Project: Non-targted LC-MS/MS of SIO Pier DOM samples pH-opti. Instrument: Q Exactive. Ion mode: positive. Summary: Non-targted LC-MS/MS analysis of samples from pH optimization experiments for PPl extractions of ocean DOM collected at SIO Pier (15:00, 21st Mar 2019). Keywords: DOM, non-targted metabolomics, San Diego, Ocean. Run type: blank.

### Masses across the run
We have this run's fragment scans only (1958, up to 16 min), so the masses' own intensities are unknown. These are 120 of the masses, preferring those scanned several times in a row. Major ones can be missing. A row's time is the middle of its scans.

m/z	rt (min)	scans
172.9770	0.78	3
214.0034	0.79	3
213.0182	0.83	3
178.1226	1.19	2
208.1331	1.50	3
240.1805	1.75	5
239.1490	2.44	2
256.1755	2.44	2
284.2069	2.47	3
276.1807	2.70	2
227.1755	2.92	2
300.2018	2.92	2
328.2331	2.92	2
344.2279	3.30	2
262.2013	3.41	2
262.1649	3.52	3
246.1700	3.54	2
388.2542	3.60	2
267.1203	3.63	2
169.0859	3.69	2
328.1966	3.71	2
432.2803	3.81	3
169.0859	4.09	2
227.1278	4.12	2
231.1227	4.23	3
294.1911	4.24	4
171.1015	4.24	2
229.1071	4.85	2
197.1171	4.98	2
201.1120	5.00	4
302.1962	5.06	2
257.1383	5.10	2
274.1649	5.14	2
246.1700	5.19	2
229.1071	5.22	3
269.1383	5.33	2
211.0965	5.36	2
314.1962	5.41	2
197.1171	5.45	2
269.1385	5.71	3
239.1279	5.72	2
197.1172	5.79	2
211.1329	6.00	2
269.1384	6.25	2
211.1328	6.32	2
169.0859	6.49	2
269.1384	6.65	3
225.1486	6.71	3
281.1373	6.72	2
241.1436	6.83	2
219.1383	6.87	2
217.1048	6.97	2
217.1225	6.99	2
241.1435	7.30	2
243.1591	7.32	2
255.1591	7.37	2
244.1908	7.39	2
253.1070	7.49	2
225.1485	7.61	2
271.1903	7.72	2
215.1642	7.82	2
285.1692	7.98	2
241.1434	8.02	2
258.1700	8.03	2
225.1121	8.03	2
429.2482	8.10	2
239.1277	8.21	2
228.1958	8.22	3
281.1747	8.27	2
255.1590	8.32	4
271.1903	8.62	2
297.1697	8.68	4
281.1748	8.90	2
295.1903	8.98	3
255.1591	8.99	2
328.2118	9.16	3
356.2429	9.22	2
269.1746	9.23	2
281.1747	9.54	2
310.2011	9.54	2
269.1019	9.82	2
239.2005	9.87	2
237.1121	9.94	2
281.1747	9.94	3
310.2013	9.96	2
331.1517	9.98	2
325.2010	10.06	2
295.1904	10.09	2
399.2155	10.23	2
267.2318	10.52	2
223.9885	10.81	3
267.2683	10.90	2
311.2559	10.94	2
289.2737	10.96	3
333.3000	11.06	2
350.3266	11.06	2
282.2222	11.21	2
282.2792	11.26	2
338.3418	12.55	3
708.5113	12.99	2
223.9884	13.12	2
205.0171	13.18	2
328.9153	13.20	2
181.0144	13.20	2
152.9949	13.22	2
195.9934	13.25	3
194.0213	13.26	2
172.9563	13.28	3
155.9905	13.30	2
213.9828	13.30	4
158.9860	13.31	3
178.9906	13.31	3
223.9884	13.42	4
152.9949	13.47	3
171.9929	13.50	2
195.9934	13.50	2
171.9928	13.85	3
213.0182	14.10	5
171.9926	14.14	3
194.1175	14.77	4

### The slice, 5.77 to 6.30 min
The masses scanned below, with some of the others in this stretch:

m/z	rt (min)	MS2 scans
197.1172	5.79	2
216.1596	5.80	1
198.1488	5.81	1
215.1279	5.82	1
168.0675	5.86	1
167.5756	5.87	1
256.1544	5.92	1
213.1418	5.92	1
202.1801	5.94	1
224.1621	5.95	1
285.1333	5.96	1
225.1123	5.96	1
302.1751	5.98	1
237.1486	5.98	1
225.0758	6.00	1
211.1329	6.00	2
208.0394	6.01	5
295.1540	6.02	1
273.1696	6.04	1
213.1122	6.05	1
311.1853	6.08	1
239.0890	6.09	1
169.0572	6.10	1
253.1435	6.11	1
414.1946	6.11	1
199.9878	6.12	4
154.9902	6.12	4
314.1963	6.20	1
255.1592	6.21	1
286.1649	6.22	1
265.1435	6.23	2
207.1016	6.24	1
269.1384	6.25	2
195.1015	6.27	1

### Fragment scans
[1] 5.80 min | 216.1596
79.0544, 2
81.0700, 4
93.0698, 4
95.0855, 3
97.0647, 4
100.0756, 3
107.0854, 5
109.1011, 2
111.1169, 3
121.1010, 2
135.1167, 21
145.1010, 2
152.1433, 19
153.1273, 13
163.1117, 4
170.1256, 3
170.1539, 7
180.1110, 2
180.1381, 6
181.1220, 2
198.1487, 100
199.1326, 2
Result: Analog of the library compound (CCCC(C)CC(CN)CC(=O)O); mass difference +27.9949, +CO. Formula C11H21NO3, [M+H]+. The link is tentative.
Assigned peaks: 79.0544: C6H7+ | 81.0700: C6H9+ | 93.0698: C7H9+ | 95.0855: C7H11+ | 97.0647: C6H9O+ | 100.0756: C5H10NO+ | 107.0854: C8H11+ | 109.1011: C8H13+ | 111.1169: C8H15+ | 135.1167: C10H15+ | 152.1433: C10H18N+ | 153.1273: C10H17O+ | 163.1117: C11H15O+ | 170.1539: C10H20NO+ | 180.1381: C11H18NO+ | 181.1220: C11H17O2+ | 198.1487: C11H20NO2+ | 199.1326: C11H19O3+

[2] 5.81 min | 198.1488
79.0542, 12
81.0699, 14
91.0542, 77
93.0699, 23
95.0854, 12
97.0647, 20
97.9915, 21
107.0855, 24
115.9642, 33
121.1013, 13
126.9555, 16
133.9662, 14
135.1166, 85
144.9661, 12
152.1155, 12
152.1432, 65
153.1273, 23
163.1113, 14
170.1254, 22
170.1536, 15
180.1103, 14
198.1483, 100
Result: Elutes with scan 1, and the two masses fit one molecule, C11H21NO3, as [M+H]+ there and [M+H-H2O]+ here. So this ion is probably C11H20NO2+.
Assigned peaks: 79.0542: C6H7+ | 81.0699: C6H9+ | 91.0542: C7H7+ | 93.0699: C7H9+ | 95.0854: C7H11+ | 97.0647: C6H9O+ | 107.0855: C8H11+ | 121.1013: C9H13+ | 135.1166: C10H15+ | 152.1432: C10H18N+ | 153.1273: C10H17O+ | 163.1113: C11H15O+ | 170.1536: C10H20NO+ | 198.1483: precursor

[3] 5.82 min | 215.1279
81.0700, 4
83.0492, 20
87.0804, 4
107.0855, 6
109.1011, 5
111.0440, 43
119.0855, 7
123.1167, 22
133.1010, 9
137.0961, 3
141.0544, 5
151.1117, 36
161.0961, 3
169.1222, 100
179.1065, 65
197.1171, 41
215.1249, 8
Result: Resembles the [M+H-H2O]+ spectrum of Sebacic acid (O=C(O)CCCCCCCCC(=O)O, m/z 185.1172); the precursor differs by +CH2O. Ion formula C11H19O4+. Treat the relationship as a lead only.
Assigned peaks: 81.0700: C6H9+ | 83.0492: C5H7O+ | 107.0855: C8H11+ | 119.0855: C9H11+ | 137.0961: C9H13O+ | 151.1117: C10H15O+ | 161.0961: C11H13O+ | 169.1222: C10H17O2+ | 179.1065: C11H15O2+ | 197.1171: C11H17O3+

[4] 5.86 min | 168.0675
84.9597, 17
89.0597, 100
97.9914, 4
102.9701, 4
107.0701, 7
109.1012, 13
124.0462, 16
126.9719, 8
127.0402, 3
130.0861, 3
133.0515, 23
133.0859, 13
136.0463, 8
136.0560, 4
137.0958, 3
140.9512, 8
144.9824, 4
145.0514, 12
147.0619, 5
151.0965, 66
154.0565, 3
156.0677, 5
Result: Low-mass fragments fit 107.0701 C4H11O3+, 89.0597 C4H9O2+. Often a marker: 89.0597 (polyethylene glycol unit); isomers are possible.

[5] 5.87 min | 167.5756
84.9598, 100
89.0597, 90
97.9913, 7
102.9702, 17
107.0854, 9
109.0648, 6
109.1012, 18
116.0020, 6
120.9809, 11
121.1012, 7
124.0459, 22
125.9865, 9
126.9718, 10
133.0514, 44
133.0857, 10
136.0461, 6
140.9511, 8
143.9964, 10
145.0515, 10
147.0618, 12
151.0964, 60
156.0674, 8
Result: No annotation.

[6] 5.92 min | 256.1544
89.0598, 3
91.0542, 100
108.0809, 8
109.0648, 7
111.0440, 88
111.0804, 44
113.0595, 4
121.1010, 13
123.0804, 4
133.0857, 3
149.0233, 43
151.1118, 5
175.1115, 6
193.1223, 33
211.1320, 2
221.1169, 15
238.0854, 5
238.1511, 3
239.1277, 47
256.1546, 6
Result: Ion formula C13H22NO4+; adduct and structure open. (p = 1.00).
Assigned peaks: 91.0542: C7H7+ | 109.0648: C7H9O+ | 111.0440: C6H7O2+ | 111.0804: C7H11O+ | 113.0595: C6H9O2+ | 121.1010: C9H13+ | 151.1118: C10H15O+ | 175.1115: C12H15O+ | 193.1223: C12H17O2+ | 221.1169: C13H17O3+ | 239.1277: C13H19O4+ | 256.1546: precursor

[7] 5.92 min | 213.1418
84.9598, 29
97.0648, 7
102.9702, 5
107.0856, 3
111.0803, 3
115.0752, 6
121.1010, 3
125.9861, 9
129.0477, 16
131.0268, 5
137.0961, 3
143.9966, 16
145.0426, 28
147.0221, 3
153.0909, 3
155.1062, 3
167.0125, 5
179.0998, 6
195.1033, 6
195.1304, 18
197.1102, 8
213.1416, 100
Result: Precursor loses H2O to 195.1304. Low-mass fragments fit 121.1010 C9H13+, 107.0856 C8H11+.

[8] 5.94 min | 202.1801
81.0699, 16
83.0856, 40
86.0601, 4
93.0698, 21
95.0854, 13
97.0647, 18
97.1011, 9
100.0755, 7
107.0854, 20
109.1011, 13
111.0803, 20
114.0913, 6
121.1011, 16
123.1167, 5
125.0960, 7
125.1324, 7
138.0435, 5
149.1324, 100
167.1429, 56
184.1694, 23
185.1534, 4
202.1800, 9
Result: Ion formula C11H24NO2+; adduct and structure open. (p = 1.00).
Assigned peaks: 81.0699: C6H9+ | 83.0856: C6H11+ | 86.0601: C4H8NO+ | 93.0698: C7H9+ | 95.0854: C7H11+ | 97.0647: C6H9O+ | 97.1011: C7H13+ | 100.0755: C5H10NO+ | 107.0854: C8H11+ | 109.1011: C8H13+ | 111.0803: C7H11O+ | 114.0913: C6H12NO+ | 121.1011: C9H13+ | 123.1167: C9H15+ | 125.0960: C8H13O+ | 125.1324: C9H17+ | 149.1324: C11H17+ | 167.1429: C11H19O+ | 184.1694: C11H22NO+ | 185.1534: C11H21O2+ | 202.1800: precursor

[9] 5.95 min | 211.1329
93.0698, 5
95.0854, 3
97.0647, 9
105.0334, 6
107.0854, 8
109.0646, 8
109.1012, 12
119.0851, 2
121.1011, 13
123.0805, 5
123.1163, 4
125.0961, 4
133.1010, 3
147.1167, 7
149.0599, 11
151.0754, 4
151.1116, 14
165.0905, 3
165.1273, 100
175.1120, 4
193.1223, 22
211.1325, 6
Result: Likely formula C12H18O3 ([M+H]+, ion C12H19O3+). (p = 0.79).
Assigned peaks: 93.0698: C7H9+ | 97.0647: C6H9O+ | 105.0334: C7H5O+ | 107.0854: C8H11+ | 109.0646: C7H9O+ | 109.1012: C8H13+ | 121.1011: C9H13+ | 123.0805: C8H11O+ | 125.0961: C8H13O+ | 147.1167: C11H15+ | 149.0599: C9H9O2+ | 151.1116: C10H15O+ | 165.1273: C11H17O+ | 193.1223: C12H17O2+ | 211.1325: precursor

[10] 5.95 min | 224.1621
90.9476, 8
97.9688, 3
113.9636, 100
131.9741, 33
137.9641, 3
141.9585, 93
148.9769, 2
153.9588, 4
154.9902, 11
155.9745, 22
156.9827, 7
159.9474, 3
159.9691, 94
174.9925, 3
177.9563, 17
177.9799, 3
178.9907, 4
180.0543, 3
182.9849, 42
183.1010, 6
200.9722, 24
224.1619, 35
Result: Ion formula C11H23NNaO2+; adduct and structure open. This ion alone may not settle the call. Much of the strong signal is not assigned to this ion.

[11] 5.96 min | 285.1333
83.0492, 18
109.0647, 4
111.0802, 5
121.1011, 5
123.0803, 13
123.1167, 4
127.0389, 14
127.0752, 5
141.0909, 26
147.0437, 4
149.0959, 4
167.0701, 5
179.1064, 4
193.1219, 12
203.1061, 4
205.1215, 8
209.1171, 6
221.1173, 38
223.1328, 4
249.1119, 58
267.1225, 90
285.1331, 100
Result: Likely formula C14H20O6 ([M+H]+, ion C14H21O6+). (p = 0.85).
Assigned peaks: 83.0492: C5H7O+ | 109.0647: C7H9O+ | 111.0802: C7H11O+ | 121.1011: C9H13+ | 123.0803: C8H11O+ | 123.1167: C9H15+ | 127.0389: C6H7O3+ | 127.0752: C7H11O2+ | 141.0909: C8H13O2+ | 147.0437: C9H7O2+ | 149.0959: C10H13O+ | 167.0701: C9H11O3+ | 179.1064: C11H15O2+ | 193.1219: C12H17O2+ | 203.1061: C13H15O2+ | 205.1215: C13H17O2+ | 209.1171: C12H17O3+ | 221.1173: C13H17O3+ | 223.1328: C13H19O3+ | 249.1119: C14H17O4+ | 267.1225: C14H19O5+ | 285.1331: precursor

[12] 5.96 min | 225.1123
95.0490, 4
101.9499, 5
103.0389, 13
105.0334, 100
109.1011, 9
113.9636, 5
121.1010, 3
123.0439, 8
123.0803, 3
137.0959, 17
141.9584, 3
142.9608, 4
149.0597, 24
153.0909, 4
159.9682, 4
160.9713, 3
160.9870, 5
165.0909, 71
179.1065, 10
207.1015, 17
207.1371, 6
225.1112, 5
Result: Likely formula C12H16O4 ([M+H]+, ion C12H17O4+). (p = 0.92).
Assigned peaks: 103.0389: C4H7O3+ | 105.0334: C7H5O+ | 109.1011: C8H13+ | 123.0439: C7H7O2+ | 137.0959: C9H13O+ | 149.0597: C9H9O2+ | 165.0909: C10H13O2+ | 179.1065: C11H15O2+ | 207.1015: C12H15O3+ | 225.1112: precursor

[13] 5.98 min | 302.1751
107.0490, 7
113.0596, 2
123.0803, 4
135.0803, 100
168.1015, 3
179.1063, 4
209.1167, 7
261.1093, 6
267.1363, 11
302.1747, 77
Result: Ion formula C18H24NO3+; adduct and structure open. (p = 1.00). Likely class: Benzene and substituted derivatives.
Assigned peaks: 107.0490: C7H7O+ | 135.0803: C9H11O+ | 209.1167: C12H17O3+ | 302.1747: precursor

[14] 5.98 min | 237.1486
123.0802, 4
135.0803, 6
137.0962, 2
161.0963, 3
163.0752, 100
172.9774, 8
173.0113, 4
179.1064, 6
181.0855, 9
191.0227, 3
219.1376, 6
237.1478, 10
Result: Ion formula C14H21O3+; adduct and structure open. (p = 1.00).
Assigned peaks: 135.0803: C9H11O+ | 163.0752: C10H11O2+ | 179.1064: C11H15O2+ | 181.0855: C10H13O3+ | 219.1376: C14H19O2+ | 237.1478: precursor

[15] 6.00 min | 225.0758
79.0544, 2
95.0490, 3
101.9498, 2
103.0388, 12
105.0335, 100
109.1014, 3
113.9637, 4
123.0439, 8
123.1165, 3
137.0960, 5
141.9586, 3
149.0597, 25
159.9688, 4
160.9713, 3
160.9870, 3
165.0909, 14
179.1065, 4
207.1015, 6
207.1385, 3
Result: Likely formula C11H12O5 ([M+H]+, ion C11H13O5+). (p = 0.92). Likely class: Benzene and substituted derivatives.
Assigned peaks: 103.0388: C4H7O3+ | 105.0335: C7H5O+ | 123.0439: C7H7O2+ | 137.0960: C9H13O+ | 149.0597: C9H9O2+

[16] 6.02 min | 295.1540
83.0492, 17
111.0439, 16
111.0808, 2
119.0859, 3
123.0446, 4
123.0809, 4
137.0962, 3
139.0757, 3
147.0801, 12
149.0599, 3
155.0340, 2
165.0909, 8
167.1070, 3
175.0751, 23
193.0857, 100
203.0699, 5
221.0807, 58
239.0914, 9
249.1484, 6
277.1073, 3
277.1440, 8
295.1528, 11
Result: Likely formula C16H22O5 ([M+H]+, ion C16H23O5+). (p = 0.73).
Assigned peaks: 83.0492: C5H7O+ | 111.0439: C6H7O2+ | 123.0809: C8H11O+ | 147.0801: C10H11O+ | 165.0909: C10H13O2+ | 175.0751: C11H11O2+ | 193.0857: C11H13O3+ | 221.0807: C12H13O4+ | 239.0914: C12H15O5+ | 249.1484: C15H21O3+ | 277.1440: C16H21O4+ | 295.1528: precursor

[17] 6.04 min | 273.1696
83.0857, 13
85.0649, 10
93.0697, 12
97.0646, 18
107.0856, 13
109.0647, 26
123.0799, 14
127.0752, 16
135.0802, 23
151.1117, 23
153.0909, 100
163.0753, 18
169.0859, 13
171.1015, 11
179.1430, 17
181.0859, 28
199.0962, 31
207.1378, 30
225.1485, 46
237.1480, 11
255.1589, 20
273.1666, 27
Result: Likely formula C14H24O5 ([M+H]+, ion C14H25O5+). (p = 0.83).
Assigned peaks: 83.0857: C6H11+ | 85.0649: C5H9O+ | 93.0697: C7H9+ | 97.0646: C6H9O+ | 107.0856: C8H11+ | 109.0647: C7H9O+ | 123.0799: C8H11O+ | 127.0752: C7H11O2+ | 135.0802: C9H11O+ | 151.1117: C10H15O+ | 153.0909: C9H13O2+ | 169.0859: C9H13O3+ | 171.1015: C9H15O3+ | 179.1430: C12H19O+ | 199.0962: C10H15O4+ | 207.1378: C13H19O2+ | 225.1485: C13H21O3+ | 237.1480: C14H21O3+ | 255.1589: C14H23O4+ | 273.1666: precursor

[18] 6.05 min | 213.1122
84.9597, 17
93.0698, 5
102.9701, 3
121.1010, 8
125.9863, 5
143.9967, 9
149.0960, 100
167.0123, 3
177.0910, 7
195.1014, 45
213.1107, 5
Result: Likely formula C11H16O4 ([M+H]+, ion C11H17O4+). (p = 0.89).
Assigned peaks: 93.0698: C7H9+ | 121.1010: C9H13+ | 149.0960: C10H13O+ | 177.0910: C11H13O2+ | 195.1014: C11H15O3+ | 213.1107: precursor
Structure candidates for C11H16O4 [M+H]+, most likely first: 0.16 Dehydro-piliformic-acid, C=CCCCC=C(C(=O)O)C(C)C(=O)O | 0.04 3,4-Methyleneazelaic acid, C=C(CCCCC(=O)O)C(=C)CC(=O)O | 0.80 other

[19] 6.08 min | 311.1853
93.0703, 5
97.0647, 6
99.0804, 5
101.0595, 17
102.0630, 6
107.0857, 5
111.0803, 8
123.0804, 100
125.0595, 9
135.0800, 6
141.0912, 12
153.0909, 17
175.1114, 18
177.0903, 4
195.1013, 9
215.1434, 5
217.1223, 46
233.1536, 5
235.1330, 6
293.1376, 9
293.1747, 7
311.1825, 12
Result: Best ion formula, uncertain: C17H27O5+. The call may need more than this one scan. (p = 0.68).
Assigned peaks: 93.0703: C7H9+ | 97.0647: C6H9O+ | 99.0804: C6H11O+ | 101.0595: C5H9O2+ | 107.0857: C8H11+ | 111.0803: C7H11O+ | 123.0804: C8H11O+ | 125.0595: C7H9O2+ | 135.0800: C9H11O+ | 141.0912: C8H13O2+ | 153.0909: C9H13O2+ | 175.1114: C12H15O+ | 177.0903: C11H13O2+ | 195.1013: C11H15O3+ | 215.1434: C15H19O+ | 217.1223: C14H17O2+ | 233.1536: C15H21O2+ | 235.1330: C14H19O3+ | 293.1747: C17H25O4+ | 311.1825: precursor

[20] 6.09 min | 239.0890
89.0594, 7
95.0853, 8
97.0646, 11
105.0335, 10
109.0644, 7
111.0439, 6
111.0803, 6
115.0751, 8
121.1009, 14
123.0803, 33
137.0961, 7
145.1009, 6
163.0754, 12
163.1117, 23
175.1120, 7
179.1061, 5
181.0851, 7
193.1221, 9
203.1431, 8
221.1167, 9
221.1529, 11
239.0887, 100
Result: Best ion formula, uncertain: C10H16NaO5+. The call may need more than this one scan. (p = 0.70).
Assigned peaks: 89.0594: C4H9O2+ | 95.0853: C7H11+ | 97.0646: C6H9O+ | 105.0335: C7H5O+ | 109.0644: C7H9O+ | 111.0439: C6H7O2+ | 111.0803: C7H11O+ | 115.0751: C6H11O2+ | 121.1009: C9H13+ | 123.0803: C8H11O+ | 137.0961: C9H13O+ | 163.0754: C10H11O2+ | 181.0851: C10H13O3+ | 239.0887: precursor

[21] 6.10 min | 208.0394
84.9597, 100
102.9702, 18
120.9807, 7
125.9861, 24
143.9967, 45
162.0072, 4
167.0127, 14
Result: Probably not a sample metabolite as such: calcium adduct ion, CaC7H10N3O2+. (p = 0.80)

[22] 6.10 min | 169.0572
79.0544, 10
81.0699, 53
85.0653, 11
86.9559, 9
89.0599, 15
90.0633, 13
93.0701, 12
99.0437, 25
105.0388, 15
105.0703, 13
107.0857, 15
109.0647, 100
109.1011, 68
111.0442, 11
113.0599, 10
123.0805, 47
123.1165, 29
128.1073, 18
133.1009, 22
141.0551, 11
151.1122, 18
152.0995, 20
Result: Low-mass fragments fit 123.0805 C8H11O+, 109.0647 C7H9O+, 107.0857 C8H11+, 99.0437 C5H7O2+, 93.0701 C7H9+, 89.0599 C4H9O2+.

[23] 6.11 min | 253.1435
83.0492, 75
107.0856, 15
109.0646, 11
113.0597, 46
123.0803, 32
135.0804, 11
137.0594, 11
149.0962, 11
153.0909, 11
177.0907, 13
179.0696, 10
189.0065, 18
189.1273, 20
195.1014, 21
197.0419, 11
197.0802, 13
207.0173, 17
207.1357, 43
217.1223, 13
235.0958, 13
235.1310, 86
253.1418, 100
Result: Ion formula C14H21O4+; adduct and structure open. (p = 0.96).
Assigned peaks: 83.0492: C5H7O+ | 107.0856: C8H11+ | 109.0646: C7H9O+ | 113.0597: C6H9O2+ | 123.0803: C8H11O+ | 135.0804: C9H11O+ | 137.0594: C8H9O2+ | 149.0962: C10H13O+ | 153.0909: C9H13O2+ | 177.0907: C11H13O2+ | 179.0696: C10H11O3+ | 189.1273: C13H17O+ | 195.1014: C11H15O3+ | 197.0802: C10H13O4+ | 217.1223: C14H17O2+ | 253.1418: precursor

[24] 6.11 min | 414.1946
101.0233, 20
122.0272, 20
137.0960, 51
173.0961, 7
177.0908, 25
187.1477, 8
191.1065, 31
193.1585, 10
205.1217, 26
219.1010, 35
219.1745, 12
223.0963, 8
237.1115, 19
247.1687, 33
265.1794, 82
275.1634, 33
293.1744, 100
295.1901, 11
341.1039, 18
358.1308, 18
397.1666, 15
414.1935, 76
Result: Best ion formula, uncertain: C20H32NO6S+. (p = 0.84).
Assigned peaks: 101.0233: C4H5O3+ | 122.0272: C3H8NO2S+ | 137.0960: C9H13O+ | 173.0961: C12H13O+ | 177.0908: C11H13O2+ | 187.1477: C14H19+ | 191.1065: C12H15O2+ | 193.1585: C13H21O+ | 205.1217: C13H17O2+ | 219.1010: C13H15O3+ | 219.1745: C15H23O+ | 223.0963: C12H15O4+ | 237.1115: C13H17O4+ | 247.1687: C16H23O2+ | 265.1794: C16H25O3+ | 275.1634: C17H23O3+ | 293.1744: C17H25O4+ | 295.1901: C17H27O4+ | 358.1308: C16H24NO6S+ | 397.1666: C20H29O6S+ | 414.1935: precursor

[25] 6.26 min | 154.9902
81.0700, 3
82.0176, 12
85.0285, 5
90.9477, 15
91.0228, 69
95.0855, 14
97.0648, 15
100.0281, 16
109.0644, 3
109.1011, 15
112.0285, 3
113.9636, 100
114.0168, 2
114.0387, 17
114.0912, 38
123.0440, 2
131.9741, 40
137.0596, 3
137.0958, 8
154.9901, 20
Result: Unassigned.

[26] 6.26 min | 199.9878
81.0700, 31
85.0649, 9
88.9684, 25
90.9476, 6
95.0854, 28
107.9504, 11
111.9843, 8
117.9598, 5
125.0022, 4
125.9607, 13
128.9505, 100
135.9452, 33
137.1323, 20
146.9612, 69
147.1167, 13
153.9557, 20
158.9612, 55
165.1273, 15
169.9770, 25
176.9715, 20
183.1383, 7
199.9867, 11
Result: Likely inorganic or metal-containing ion. (p = 0.80)

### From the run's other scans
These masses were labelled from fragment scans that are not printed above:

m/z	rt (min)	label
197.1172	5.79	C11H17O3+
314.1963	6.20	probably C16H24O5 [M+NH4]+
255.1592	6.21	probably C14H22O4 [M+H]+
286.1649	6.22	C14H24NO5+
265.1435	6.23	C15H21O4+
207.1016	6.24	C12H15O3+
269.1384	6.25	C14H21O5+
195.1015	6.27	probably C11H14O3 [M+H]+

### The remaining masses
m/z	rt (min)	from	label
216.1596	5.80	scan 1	probably C11H21NO3 [M+H]+
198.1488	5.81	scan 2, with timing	probably [M+H-H2O]+ of the molecule that gives 216.1596 (C11H21NO3)
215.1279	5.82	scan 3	C11H19O4+
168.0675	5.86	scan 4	unlabelled
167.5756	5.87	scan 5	unlabelled
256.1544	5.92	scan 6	C13H22NO4+
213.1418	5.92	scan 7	unlabelled
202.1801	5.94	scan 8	C11H24NO2+
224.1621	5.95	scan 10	probably C11H23NNaO2+ (the spectrum may be mixed)
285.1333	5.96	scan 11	probably C14H20O6 [M+H]+
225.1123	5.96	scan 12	probably C12H16O4 [M+H]+
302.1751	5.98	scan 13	C18H24NO3+
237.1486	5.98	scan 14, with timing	probably [M+H-2H2O]+ of the molecule that gives 273.1696 (C14H24O5)
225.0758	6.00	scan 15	probably C11H12O5 [M+H]+
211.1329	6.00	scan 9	probably C12H18O3 [M+H]+
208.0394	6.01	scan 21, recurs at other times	probably a calcium adduct ion (perhaps background, or a peak's tail)
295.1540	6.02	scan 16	probably C16H22O5 [M+H]+
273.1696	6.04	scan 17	probably C14H24O5 [M+H]+
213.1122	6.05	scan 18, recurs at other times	probably C11H16O4 [M+H]+ (perhaps background, or a peak's tail)
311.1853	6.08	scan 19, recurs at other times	tentatively C17H27O5+ (perhaps background, or a peak's tail)
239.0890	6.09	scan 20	tentatively C10H16NaO5+
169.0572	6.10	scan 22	unlabelled
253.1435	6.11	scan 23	C14H21O4+
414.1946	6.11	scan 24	tentatively C20H32NO6S+
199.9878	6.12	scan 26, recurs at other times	probably an inorganic or metal-containing ion (perhaps background, or a peak's tail)
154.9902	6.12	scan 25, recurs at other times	unlabelled (perhaps background, or a peak's tail)

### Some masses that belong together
- At 5.80 min, 2 masses probably come from one molecule, C11H21NO3: 216.1596 [M+H]+ and 198.1488 [M+H-H2O]+.
- At 6.04 min, 2 masses probably come from one molecule, C14H24O5: 273.1696 [M+H]+ and 237.1486 [M+H-2H2O]+.